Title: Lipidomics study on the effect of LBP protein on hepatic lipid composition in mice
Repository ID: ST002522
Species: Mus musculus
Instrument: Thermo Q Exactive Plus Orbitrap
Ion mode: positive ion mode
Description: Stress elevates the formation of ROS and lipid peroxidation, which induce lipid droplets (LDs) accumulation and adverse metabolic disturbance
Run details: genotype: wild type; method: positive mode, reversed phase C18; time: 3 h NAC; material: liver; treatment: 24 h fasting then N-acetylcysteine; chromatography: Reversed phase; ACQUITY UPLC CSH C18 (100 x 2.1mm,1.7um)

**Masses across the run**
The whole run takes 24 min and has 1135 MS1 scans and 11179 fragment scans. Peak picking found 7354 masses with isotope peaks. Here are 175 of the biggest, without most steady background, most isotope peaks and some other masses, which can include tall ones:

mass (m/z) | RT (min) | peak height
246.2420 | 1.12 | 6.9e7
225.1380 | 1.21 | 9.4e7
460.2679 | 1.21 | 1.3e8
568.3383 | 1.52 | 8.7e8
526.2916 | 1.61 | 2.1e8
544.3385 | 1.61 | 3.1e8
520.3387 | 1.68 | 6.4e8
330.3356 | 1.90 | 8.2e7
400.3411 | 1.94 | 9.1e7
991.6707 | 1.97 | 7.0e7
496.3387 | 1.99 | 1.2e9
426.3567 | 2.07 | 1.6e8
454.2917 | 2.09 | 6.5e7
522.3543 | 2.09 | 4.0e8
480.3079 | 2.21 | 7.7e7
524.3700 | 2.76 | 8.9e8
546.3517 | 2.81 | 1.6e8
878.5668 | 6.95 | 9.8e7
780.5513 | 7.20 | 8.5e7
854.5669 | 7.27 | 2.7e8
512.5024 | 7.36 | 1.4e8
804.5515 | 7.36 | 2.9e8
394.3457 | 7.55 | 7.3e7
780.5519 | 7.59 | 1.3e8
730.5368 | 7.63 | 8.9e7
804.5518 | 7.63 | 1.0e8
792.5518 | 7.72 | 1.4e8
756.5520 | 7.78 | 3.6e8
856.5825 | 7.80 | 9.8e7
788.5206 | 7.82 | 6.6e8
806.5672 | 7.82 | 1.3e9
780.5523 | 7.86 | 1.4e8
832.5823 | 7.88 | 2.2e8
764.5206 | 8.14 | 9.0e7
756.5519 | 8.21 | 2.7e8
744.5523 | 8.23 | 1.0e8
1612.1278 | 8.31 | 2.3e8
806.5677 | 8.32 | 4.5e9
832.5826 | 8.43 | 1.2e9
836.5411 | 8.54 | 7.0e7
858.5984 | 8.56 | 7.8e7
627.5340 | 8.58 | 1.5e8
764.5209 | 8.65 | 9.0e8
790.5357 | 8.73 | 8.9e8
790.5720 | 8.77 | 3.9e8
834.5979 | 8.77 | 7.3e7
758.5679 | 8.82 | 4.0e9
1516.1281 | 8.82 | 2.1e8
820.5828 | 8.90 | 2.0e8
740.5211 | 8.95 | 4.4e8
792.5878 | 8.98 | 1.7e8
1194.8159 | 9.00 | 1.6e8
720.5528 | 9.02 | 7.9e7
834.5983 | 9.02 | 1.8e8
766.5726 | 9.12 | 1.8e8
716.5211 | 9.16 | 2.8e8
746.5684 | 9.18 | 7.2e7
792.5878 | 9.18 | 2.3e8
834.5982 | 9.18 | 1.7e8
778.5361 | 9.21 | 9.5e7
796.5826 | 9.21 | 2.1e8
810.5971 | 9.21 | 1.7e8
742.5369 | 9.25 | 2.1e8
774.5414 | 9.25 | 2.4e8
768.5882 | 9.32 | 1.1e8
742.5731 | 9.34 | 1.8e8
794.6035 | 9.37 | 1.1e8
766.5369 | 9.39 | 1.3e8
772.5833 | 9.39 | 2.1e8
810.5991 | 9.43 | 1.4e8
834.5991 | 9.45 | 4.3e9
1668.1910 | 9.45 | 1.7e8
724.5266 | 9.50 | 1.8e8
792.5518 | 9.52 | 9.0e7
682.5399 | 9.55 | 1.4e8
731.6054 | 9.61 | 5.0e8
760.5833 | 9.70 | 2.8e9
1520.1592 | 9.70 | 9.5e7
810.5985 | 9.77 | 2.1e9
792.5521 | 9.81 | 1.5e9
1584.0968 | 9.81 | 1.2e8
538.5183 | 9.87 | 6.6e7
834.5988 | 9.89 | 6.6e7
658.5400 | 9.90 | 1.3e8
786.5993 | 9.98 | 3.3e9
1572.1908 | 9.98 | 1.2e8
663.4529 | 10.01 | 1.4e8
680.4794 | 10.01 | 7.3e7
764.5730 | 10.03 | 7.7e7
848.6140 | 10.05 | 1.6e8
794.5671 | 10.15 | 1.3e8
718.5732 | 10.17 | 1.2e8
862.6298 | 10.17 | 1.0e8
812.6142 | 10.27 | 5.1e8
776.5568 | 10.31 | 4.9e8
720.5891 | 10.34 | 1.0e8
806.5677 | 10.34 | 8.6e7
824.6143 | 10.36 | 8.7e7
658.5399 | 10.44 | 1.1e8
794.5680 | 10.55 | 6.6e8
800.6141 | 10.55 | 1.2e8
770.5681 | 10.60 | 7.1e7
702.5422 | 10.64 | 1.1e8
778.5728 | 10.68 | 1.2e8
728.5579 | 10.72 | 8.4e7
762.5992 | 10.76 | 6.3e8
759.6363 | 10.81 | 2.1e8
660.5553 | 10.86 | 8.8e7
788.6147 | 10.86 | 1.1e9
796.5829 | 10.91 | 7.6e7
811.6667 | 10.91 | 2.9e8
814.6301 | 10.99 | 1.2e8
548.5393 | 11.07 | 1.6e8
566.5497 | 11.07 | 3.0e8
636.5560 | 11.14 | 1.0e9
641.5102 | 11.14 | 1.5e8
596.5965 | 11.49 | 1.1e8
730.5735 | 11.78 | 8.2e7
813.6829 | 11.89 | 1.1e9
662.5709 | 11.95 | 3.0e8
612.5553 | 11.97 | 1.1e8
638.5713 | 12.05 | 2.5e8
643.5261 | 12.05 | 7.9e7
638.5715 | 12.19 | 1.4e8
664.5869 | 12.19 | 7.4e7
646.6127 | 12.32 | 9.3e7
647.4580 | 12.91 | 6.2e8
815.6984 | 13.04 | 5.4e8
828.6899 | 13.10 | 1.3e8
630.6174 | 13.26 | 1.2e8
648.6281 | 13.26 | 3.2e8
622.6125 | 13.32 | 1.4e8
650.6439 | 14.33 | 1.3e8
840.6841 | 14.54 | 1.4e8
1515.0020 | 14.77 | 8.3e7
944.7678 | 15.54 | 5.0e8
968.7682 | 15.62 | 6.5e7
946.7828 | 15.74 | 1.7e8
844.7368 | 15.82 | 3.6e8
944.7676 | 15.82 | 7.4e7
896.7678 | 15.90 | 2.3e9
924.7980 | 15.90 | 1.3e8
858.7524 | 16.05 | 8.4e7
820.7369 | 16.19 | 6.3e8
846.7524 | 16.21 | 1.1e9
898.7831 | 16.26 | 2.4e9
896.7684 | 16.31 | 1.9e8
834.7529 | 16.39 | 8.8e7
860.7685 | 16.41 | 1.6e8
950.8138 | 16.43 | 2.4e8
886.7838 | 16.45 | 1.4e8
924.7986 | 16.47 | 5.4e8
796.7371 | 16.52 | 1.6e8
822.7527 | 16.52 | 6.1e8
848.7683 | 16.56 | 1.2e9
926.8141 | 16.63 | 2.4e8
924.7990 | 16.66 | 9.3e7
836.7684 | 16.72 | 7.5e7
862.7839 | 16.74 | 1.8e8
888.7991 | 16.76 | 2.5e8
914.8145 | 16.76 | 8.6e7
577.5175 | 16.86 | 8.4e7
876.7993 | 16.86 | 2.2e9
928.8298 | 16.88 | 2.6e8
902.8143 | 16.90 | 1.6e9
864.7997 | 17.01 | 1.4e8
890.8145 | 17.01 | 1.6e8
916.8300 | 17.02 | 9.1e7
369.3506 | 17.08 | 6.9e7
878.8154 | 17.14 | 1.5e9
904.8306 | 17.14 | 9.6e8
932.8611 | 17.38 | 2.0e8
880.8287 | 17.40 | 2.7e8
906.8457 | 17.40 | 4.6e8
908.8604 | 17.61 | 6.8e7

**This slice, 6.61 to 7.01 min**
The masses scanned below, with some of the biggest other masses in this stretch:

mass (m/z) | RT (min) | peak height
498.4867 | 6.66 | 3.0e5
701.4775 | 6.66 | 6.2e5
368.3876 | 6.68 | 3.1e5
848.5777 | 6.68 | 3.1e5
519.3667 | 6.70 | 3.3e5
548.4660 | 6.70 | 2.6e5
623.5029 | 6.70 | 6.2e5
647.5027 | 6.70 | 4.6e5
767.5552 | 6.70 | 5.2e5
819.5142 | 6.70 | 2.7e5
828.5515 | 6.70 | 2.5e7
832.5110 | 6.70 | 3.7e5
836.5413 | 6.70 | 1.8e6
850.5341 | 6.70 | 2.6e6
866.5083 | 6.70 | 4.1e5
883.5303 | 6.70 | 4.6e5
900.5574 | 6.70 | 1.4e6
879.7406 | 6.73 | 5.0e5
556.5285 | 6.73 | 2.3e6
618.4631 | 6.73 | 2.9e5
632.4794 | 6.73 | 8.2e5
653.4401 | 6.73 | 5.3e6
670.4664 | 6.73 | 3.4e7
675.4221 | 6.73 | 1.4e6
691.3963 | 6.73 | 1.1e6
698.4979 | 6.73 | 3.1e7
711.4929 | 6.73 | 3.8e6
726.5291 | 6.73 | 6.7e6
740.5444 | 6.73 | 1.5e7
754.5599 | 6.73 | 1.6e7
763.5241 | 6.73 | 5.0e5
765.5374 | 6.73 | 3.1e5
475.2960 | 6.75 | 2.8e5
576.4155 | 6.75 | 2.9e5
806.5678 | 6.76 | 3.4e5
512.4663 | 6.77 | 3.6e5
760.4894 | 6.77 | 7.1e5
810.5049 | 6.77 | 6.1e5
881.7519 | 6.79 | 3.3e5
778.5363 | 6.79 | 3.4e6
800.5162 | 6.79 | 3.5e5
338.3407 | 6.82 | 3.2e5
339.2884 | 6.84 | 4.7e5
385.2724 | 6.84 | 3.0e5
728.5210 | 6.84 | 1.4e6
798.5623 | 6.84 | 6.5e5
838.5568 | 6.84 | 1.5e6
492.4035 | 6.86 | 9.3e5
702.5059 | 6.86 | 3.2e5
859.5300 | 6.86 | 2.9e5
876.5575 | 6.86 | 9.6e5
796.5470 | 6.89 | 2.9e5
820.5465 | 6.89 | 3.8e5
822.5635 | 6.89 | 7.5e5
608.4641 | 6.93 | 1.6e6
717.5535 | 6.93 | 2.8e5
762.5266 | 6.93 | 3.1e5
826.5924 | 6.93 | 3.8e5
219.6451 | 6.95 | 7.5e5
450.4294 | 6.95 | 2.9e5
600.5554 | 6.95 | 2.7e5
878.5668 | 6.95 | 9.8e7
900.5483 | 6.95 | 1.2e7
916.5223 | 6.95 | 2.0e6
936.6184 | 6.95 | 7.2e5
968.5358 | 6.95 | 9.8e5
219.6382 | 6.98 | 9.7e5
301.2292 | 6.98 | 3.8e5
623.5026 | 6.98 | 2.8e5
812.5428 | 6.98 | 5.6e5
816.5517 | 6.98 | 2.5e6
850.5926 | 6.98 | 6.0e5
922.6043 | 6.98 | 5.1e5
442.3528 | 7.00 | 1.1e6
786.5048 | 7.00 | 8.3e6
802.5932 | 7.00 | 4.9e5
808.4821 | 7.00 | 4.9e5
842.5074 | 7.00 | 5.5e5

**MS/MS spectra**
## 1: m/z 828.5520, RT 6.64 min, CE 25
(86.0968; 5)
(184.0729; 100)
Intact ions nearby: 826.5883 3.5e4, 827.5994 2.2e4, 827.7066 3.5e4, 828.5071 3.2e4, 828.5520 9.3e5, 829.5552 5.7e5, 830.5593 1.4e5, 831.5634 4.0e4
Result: Probably PC 40:9, C48H78NO8P, as [M+H]+. Estimated probability 0.88.
Peak assignments:
184.0729 C5H15NO4P+
86.0968 C5H12N+

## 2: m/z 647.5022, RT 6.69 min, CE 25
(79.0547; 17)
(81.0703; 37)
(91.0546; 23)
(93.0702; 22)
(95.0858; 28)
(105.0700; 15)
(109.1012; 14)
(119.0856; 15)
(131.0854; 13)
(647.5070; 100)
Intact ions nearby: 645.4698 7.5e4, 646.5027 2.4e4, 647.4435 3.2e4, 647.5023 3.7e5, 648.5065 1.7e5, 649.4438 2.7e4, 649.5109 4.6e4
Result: Likely formula C43H68O5 ([M+H-H2O]+, ion C43H67O4+). Estimated probability 0.86.
Peak assignments:
647.5070 C43H67O4+ (precursor)
131.0854 C10H11+
119.0856 C9H11+
109.1012 C8H13+
105.0700 C8H9+
95.0858 C7H11+
93.0702 C7H9+
91.0546 C7H7+
81.0703 C6H9+
79.0547 C6H7+

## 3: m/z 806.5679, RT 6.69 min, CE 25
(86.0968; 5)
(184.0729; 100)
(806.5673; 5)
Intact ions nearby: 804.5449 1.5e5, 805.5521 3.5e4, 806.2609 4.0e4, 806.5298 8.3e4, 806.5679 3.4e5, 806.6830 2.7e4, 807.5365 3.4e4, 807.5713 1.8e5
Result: phosphatidylcholine; PC 38:6; C46H80NO8P; [M+H]+.
Peak assignments:
806.5673 C46H81NO8P+ (precursor)
184.0729 C5H15NO4P+
86.0968 C5H12N+

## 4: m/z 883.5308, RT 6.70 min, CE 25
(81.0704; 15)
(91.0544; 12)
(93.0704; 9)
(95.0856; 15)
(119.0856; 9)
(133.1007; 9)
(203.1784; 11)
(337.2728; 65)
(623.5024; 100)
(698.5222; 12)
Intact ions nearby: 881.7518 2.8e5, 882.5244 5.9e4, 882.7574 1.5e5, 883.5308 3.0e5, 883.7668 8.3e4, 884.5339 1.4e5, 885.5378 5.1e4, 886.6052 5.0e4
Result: Likely formula C47H79O13P ([M+H]+, ion C47H80O13P+). Estimated probability 0.94. Class: Glycerophospholipids.
Peak assignments:
337.2728 C21H37O3+
133.1007 C10H13+
119.0856 C9H11+
95.0856 C7H11+
93.0704 C7H9+
91.0544 C7H7+
81.0704 C6H9+

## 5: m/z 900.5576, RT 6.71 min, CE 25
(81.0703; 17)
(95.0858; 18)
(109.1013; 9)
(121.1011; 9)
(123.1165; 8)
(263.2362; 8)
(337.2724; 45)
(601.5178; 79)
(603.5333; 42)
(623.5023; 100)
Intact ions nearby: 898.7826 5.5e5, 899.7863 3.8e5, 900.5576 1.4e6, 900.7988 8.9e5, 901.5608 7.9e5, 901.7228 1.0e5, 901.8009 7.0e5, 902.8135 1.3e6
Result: Elutes with scan 4, and the two masses fit one molecule, C47H79O13P, as [M+H]+ there and [M+NH4]+ here. Lipid: PI 38:6 (C47H79O13P, [M+NH4]+). Sum composition; the individual chains are not resolved.
Peak assignments:
603.5333 C39H71O4+
601.5178 C39H69O4+
263.2362 C18H31O+
123.1165 C9H15+
121.1011 C9H13+
109.1013 C8H13+
95.0858 C7H11+
81.0703 C6H9+

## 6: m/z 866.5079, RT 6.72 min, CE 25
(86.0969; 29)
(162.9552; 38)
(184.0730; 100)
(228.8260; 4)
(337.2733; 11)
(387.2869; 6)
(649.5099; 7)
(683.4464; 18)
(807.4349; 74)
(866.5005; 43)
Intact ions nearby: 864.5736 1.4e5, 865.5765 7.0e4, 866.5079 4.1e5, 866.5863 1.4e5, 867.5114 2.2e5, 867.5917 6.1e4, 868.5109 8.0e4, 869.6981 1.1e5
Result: Elutes with scan 1, and together they fit one molecule, C48H78NO8P, as [M+H]+ there and [M+K]+ here. Probably PC 40:9, C48H78NO8P, as [M+K]+. This ion alone may not settle the call. Estimated probability 0.79.
Peak assignments:
807.4349 C45H69KO8P+ (loss of C3H9N)
337.2733 C21H37O3+
162.9552 C2H5KO4P+
86.0969 C5H12N+

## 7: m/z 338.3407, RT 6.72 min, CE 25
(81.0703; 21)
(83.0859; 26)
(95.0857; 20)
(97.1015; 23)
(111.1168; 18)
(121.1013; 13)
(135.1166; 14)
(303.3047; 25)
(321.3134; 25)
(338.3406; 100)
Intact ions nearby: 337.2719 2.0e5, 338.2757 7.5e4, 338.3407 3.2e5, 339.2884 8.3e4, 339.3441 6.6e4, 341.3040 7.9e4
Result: [M+H]+ of FA 22:1 amide, C22H43NO. Estimated probability 0.94.
Peak assignments:
338.3406 C22H44NO+ (precursor)
303.3047 C22H39+ (loss of H2O + NH3)
135.1166 C10H15+
121.1013 C9H13+
111.1168 C8H15+
97.1015 C7H13+
95.0857 C7H11+
83.0859 C6H11+
81.0703 C6H9+

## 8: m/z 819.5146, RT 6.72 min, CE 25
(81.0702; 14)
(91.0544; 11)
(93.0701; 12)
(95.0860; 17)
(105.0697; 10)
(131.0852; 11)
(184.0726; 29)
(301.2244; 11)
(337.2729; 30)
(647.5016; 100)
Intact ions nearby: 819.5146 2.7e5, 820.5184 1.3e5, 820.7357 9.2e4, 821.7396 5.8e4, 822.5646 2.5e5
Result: Ion formula probably C46H76O10P+. Estimated probability 0.76. Class: Glycerophospholipids.
Peak assignments:
337.2729 C21H37O3+
131.0852 C10H11+
105.0697 C8H9+
95.0860 C7H11+
93.0701 C7H9+
91.0544 C7H7+
81.0702 C6H9+

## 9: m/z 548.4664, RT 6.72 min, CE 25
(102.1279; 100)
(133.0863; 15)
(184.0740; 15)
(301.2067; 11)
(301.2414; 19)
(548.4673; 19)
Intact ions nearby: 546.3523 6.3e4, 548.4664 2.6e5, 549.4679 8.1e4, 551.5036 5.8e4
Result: Formula candidates: C34H62NO4+ 0.86. Small ions: 133.0863 C6H13O3+, 102.1279 C6H16N+.

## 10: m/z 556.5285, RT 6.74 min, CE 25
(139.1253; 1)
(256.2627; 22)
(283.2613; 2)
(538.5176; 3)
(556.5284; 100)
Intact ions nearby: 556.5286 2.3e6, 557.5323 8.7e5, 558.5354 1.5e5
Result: Ion formula probably C34H70NO4+. This scan alone may not settle the call.

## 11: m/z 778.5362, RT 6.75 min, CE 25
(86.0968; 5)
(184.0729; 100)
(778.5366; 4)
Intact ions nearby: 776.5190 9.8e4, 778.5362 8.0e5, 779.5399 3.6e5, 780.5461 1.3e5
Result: Likely formula C44H76NO8P ([M+H]+, ion C44H77NO8P+). Estimated probability 0.97. Class: Glycerophospholipids.
Peak assignments:
778.5366 C44H77NO8P+ (precursor)
184.0729 C5H15NO4P+
86.0968 C5H12N+

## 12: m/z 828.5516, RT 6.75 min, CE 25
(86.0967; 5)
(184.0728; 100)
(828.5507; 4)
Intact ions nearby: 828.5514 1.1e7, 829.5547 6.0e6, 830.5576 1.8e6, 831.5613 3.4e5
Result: Probably PC 40:9, C48H78NO8P, as [M+H]+. Estimated probability 0.88.
Peak assignments:
828.5507 C48H79NO8P+ (precursor)
184.0728 C5H15NO4P+
86.0967 C5H12N+

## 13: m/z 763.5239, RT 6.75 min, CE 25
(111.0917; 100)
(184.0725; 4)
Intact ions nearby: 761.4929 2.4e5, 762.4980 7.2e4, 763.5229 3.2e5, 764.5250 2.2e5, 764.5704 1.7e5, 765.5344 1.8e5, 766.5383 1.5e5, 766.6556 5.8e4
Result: Ion formula probably C42H77NaO8P+. This ion alone may not settle the call. Some main peaks are unassigned, so the spectrum may be mixed.

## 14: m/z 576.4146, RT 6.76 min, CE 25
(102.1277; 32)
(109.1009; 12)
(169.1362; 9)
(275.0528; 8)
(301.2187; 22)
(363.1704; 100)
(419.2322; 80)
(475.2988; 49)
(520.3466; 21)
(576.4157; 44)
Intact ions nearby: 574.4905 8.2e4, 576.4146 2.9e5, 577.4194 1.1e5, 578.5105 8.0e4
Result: Small ions: 109.1009 C8H13+, 102.1277 C6H16N+.

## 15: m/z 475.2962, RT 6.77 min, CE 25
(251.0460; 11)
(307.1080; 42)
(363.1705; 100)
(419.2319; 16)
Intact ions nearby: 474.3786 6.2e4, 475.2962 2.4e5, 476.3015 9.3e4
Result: Ion formula probably C28H44O4P+. The call may need more than this one scan.

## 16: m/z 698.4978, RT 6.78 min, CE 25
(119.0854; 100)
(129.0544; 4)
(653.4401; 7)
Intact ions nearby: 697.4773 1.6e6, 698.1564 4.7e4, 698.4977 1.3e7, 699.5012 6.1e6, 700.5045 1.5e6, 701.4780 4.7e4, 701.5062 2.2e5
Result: Formula candidates: C42H68NO7+ 0.89. The first would be C42H67NO7 as [M+H]+. Under C42H68NO7+: assigned product ions: 653.4401 C40H61O7+, 129.0544 C6H9O3+, 119.0854 C9H11+.

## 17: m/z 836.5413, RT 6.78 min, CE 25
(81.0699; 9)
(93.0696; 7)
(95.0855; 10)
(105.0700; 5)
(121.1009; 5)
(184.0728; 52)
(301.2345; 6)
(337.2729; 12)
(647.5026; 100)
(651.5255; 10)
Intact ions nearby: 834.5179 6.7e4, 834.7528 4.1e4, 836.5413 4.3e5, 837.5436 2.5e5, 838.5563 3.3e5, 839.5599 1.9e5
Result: Composition C46H79NO10P+; not identified further. Estimated probability 0.93. Class: Glycerophospholipids.
Peak assignments:
337.2729 C21H37O3+
184.0728 C5H15NO4P+
121.1009 C9H13+
105.0700 C8H9+
95.0855 C7H11+
93.0696 C7H9+
81.0699 C6H9+

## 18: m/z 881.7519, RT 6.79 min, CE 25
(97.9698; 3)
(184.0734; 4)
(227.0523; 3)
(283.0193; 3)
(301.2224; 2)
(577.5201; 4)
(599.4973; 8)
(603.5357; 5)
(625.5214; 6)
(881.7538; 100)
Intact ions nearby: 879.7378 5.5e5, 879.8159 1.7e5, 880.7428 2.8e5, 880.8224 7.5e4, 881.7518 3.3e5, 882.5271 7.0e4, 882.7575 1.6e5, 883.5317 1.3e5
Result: Unassigned.

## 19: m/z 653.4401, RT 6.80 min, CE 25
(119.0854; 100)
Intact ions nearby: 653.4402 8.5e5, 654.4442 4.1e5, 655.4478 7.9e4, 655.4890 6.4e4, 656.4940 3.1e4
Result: Ion formula probably C40H61O7+. This ion alone may not settle the call. Estimated probability 0.75.
Peak assignments:
119.0854 C9H11+

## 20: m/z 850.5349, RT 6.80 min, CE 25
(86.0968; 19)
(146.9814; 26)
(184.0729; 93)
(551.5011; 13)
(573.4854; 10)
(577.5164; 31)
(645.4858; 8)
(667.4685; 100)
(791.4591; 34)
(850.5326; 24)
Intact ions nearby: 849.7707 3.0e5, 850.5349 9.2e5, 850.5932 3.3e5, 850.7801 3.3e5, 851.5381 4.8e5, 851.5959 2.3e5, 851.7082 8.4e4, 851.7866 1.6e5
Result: Appears at about the same time as scan 1, and the two masses fit one molecule, C48H78NO8P, as [M+H]+ there and [M+Na]+ here. The ion is then C48H78NNaO8P+.
Peak assignments:
850.5326 C48H78NNaO8P+ (precursor)
577.5164 C35H70NaO4+
573.4854 C35H66NaO4+
551.5011 C33H68NaO4+
146.9814 C2H5NaO4P+
86.0968 C5H12N+

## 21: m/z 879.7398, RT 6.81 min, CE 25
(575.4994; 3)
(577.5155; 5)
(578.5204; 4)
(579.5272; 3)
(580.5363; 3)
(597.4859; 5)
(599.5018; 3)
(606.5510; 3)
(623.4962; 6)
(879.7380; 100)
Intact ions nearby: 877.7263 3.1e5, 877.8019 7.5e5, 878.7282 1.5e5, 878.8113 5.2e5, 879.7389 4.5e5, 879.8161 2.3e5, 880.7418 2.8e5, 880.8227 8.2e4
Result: Unknown.

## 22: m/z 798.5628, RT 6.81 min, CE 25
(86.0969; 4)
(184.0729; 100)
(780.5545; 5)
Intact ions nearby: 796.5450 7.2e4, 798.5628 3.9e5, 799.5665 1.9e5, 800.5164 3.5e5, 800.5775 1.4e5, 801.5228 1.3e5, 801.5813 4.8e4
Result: [M+H]+ of PC 36:4;O, C44H80NO9P. Estimated probability 0.98.
Peak assignments:
780.5545 C44H79NO8P+ (loss of H2O)
184.0729 C5H15NO4P+
86.0969 C5H12N+

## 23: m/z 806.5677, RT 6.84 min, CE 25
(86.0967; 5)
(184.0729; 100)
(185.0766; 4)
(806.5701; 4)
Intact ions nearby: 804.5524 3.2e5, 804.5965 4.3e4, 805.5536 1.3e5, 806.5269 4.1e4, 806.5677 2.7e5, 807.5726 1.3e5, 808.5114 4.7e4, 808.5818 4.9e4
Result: Lipid: PC 38:6 (C46H80NO8P, [M+H]+). Only the total of carbons and double bonds is known.
Peak assignments:
806.5701 C46H81NO8P+ (precursor)
184.0729 C5H15NO4P+
86.0967 C5H12N+

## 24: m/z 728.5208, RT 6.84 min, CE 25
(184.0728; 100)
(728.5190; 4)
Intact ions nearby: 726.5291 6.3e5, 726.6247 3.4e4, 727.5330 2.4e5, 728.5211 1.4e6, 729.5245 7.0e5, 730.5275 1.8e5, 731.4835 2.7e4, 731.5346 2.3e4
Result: [M+H]+ of PC 32:3, C40H74NO8P. Estimated probability 0.97.
Peak assignments:
728.5190 C40H75NO8P+ (precursor)
184.0728 C5H15NO4P+

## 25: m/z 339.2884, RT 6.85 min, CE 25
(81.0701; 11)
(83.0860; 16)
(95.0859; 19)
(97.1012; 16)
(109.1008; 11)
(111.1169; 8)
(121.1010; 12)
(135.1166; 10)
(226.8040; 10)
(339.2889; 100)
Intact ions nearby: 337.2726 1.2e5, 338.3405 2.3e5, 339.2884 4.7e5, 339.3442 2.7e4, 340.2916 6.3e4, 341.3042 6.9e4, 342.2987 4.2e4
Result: Composition C21H39O3+; not identified further. Estimated probability 1.00. Class: Glycerolipids.
Peak assignments:
339.2889 C21H39O3+ (precursor)
135.1166 C10H15+
121.1010 C9H13+
111.1169 C8H15+
109.1008 C8H13+
97.1012 C7H13+
95.0859 C7H11+
83.0860 C6H11+
81.0701 C6H9+

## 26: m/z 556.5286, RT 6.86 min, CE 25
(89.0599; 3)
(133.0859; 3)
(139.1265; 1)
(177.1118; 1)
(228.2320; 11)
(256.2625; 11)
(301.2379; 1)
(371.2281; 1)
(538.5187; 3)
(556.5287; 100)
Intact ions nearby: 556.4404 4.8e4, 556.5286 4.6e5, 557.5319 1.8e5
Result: Ion formula probably C34H70NO4+. Estimated probability 0.73.
Peak assignments:
556.5287 C34H70NO4+ (precursor)
538.5187 C34H68NO3+ (loss of H2O)
301.2379 C17H33O4+
228.2320 C14H30NO+

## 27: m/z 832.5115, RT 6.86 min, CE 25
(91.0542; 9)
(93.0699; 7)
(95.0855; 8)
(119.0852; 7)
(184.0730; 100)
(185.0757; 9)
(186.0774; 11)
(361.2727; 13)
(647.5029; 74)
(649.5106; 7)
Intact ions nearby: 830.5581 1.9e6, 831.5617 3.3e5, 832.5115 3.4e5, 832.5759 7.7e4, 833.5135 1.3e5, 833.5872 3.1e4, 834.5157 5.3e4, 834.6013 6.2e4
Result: Level 3: PS 40:8 | C46H74NO10P | [M+H]+.
Peak assignments:
119.0852 C9H11+
95.0855 C7H11+
93.0699 C7H9+
91.0542 C7H7+

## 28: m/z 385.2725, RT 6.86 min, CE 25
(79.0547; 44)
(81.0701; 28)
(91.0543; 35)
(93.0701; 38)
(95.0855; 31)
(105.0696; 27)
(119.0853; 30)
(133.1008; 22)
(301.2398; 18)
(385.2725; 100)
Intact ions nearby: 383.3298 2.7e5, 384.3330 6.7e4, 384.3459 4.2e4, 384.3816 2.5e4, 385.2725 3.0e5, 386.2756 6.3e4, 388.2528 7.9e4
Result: Composition C25H37O3+; not identified further. Estimated probability 1.00.
Peak assignments:
385.2725 C25H37O3+ (precursor)
133.1008 C10H13+
119.0853 C9H11+
105.0696 C8H9+
95.0855 C7H11+
93.0701 C7H9+
91.0543 C7H7+
81.0701 C6H9+
79.0547 C6H7+

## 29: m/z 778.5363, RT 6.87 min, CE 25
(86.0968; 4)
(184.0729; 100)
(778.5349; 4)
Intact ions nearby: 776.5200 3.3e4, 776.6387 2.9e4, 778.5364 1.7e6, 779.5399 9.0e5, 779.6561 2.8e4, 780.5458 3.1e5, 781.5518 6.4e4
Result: Likely formula C44H76NO8P ([M+H]+, ion C44H77NO8P+). Estimated probability 0.97. Class: Glycerophospholipids.
Peak assignments:
778.5349 C44H77NO8P+ (precursor)
184.0729 C5H15NO4P+
86.0968 C5H12N+

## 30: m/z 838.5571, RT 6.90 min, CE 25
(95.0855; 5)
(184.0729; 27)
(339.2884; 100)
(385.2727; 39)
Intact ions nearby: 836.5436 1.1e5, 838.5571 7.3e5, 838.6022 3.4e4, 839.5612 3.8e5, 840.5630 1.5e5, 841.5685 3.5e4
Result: Composition C46H81NO10P+; not identified further.

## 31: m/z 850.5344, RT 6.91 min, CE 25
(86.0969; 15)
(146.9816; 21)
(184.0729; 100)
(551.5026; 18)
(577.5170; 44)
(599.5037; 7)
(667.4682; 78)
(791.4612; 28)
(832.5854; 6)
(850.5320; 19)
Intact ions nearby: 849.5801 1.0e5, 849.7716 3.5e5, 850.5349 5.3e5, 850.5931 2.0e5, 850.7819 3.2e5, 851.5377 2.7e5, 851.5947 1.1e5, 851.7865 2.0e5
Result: This mass peaks at the same time as that of scan 1, and together they fit one molecule, C48H78NO8P, as [M+H]+ there and [M+Na]+ here. The ion is then C48H78NNaO8P+.
Peak assignments:
850.5320 C48H78NNaO8P+ (precursor)
791.4612 C45H69NaO8P+ (loss of C3H9N)
577.5170 C35H70NaO4+
146.9816 C2H5NaO4P+
86.0969 C5H12N+

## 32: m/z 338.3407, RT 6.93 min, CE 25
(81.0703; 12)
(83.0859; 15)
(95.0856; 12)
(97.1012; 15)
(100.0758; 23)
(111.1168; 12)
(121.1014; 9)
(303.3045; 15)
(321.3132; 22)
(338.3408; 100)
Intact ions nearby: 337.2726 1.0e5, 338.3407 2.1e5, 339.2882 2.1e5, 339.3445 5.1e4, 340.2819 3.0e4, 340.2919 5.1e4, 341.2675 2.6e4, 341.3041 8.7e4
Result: A weak lead: FA 22:1 amide, C22H43NO, [M+H]+. Estimated probability 0.66.
Peak assignments:
338.3408 C22H44NO+ (precursor)
303.3045 C22H39+ (loss of H2O + NH3)
121.1014 C9H13+
111.1168 C8H15+
100.0758 C5H10NO+
97.1012 C7H13+
95.0856 C7H11+
83.0859 C6H11+
81.0703 C6H9+

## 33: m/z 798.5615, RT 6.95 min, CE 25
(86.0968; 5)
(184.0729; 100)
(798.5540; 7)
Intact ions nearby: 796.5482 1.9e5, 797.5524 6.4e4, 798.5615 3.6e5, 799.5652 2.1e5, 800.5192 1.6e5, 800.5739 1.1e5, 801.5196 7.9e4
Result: [M+H]+ of PC 36:4;O, C44H80NO9P. Estimated probability 0.98.
Peak assignments:
184.0729 C5H15NO4P+
86.0968 C5H12N+

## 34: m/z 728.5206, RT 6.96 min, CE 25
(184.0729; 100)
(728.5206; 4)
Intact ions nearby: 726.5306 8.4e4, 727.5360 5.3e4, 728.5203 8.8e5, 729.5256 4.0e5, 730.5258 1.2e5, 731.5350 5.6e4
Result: [M+H]+ of PC 32:3, C40H74NO8P. Estimated probability 0.97.
Peak assignments:
728.5206 C40H75NO8P+ (precursor)
184.0729 C5H15NO4P+

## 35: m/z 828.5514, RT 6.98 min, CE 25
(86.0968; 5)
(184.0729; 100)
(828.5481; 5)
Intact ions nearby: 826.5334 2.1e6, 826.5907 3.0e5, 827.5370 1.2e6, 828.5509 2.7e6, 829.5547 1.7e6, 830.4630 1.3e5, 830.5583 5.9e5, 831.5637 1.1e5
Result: Lipid: PC 40:9 (C48H78NO8P, [M+H]+).
Peak assignments:
828.5481 C48H79NO8P+ (precursor)
184.0729 C5H15NO4P+
86.0968 C5H12N+

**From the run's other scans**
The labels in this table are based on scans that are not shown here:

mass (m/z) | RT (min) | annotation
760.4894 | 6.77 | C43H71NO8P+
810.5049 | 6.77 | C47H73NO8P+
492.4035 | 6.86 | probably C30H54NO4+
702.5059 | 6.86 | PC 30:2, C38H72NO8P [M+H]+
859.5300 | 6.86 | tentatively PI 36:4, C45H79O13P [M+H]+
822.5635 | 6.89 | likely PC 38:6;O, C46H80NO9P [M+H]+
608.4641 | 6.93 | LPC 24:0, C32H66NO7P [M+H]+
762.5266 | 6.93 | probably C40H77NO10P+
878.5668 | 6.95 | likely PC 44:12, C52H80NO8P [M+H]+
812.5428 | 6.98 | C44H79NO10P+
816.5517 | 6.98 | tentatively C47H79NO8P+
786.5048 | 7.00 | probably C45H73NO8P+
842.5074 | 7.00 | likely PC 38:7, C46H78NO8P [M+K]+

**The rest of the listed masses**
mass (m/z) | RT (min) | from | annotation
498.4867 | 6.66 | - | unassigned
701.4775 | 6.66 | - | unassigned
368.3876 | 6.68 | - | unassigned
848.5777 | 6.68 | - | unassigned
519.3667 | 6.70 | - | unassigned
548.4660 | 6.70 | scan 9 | unassigned
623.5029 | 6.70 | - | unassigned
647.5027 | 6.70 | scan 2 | probably C43H68O5 [M+H-H2O]+
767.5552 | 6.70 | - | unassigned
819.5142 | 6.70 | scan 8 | tentatively C46H76O10P+
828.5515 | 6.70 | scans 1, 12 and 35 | likely PC 40:9, C48H78NO8P [M+H]+
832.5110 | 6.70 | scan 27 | PS 40:8, C46H74NO10P [M+H]+
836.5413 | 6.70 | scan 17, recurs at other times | C46H79NO10P+ (perhaps background, or a peak's tail)
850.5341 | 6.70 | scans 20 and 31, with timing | probably [M+Na]+ of the molecule that gives 828.5515 (likely PC 40:9)
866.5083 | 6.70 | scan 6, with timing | probably [M+K]+ of the molecule that gives 828.5515 (likely PC 40:9)
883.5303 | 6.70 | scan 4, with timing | probably [M+H]+ of the molecule that gives 900.5574 (PI 38:6)
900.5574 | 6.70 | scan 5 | PI 38:6, C47H79O13P [M+NH4]+
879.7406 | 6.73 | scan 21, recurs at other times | unassigned (perhaps background, or a peak's tail)
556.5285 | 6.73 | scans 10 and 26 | tentatively C34H70NO4+
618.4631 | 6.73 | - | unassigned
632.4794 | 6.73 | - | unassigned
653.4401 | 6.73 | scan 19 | tentatively C40H61O7+, which with 675.4221, 670.4664 and 691.3963 fits [M+H]+ of C40H60O7
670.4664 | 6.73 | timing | probably [M+NH4]+ of the molecule that gives 653.4401 (tentatively C40H60O7)
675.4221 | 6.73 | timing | probably [M+Na]+ of the molecule that gives 653.4401 (tentatively C40H60O7)
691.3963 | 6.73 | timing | probably [M+K]+ of the molecule that gives 653.4401 (tentatively C40H60O7)
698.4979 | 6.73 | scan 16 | unassigned
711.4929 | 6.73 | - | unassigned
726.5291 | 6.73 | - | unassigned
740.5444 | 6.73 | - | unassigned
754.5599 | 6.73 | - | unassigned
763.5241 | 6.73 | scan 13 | tentatively C42H77NaO8P+ (the spectrum may be mixed)
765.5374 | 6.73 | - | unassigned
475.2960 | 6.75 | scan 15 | tentatively C28H44O4P+
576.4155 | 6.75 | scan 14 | unassigned
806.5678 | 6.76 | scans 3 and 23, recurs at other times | PC 38:6, C46H80NO8P [M+H]+ (perhaps background, or a peak's tail)
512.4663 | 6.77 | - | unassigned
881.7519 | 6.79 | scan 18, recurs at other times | unassigned (perhaps background, or a peak's tail)
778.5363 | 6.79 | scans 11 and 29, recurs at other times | probably C44H76NO8P [M+H]+ (perhaps background, or a peak's tail)
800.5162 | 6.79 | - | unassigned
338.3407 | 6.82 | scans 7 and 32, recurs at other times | FA 22:1 amide, C22H43NO [M+H]+, usually a lab contaminant (perhaps background, or a peak's tail)
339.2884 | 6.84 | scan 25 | C21H39O3+
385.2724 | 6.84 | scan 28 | C25H37O3+
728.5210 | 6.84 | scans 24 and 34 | PC 32:3, C40H74NO8P [M+H]+
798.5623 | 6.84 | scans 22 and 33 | PC 36:4;O, C44H80NO9P [M+H]+
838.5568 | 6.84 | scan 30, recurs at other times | probably C46H81NO10P+ (perhaps background, or a peak's tail)
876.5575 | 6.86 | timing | probably [M+NH4]+ of the molecule that gives 859.5300 (tentatively PI 36:4)
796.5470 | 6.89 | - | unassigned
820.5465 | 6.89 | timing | probably [M+Na]+ of the molecule that gives 798.5623 (PC 36:4;O)
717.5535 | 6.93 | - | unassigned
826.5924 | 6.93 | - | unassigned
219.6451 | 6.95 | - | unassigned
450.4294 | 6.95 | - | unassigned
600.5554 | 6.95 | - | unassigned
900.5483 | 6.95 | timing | probably [M+Na]+ of the molecule that gives 878.5668 (likely PC 44:12)
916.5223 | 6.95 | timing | probably [M+K]+ of the molecule that gives 878.5668 (likely PC 44:12)
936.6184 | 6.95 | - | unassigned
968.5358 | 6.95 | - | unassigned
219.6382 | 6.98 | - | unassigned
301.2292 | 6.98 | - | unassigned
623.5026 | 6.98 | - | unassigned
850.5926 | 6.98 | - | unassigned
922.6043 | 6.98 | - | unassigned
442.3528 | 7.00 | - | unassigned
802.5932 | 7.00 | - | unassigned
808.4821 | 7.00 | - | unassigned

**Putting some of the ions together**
- At 6.70 min, 3 masses probably come from one molecule, likely PC 40:9 (C48H78NO8P): 828.5515 [M+H]+, 850.5341 [M+Na]+ and 866.5083 [M+K]+.
- At 6.70 min, 2 masses probably come from one molecule, PI 38:6 (C47H79O13P): 900.5574 [M+NH4]+ and 883.5303 [M+H]+.
- At 6.73 min, 4 masses probably come from one molecule, C40H60O7: 653.4401 [M+H]+, 675.4221 [M+Na]+, 670.4664 [M+NH4]+ and 691.3963 [M+K]+.
- At 6.84 min, 2 masses probably come from one molecule, PC 36:4;O (C44H80NO9P): 798.5623 [M+H]+ and 820.5465 [M+Na]+.
- At 6.86 min, 2 masses probably come from one molecule, tentatively PI 36:4 (C45H79O13P): 859.5300 [M+H]+ and 876.5575 [M+NH4]+.
- At 6.95 min, 3 masses probably come from one molecule, likely PC 44:12 (C52H80NO8P): 878.5668 [M+H]+, 900.5483 [M+Na]+ and 916.5223 [M+K]+.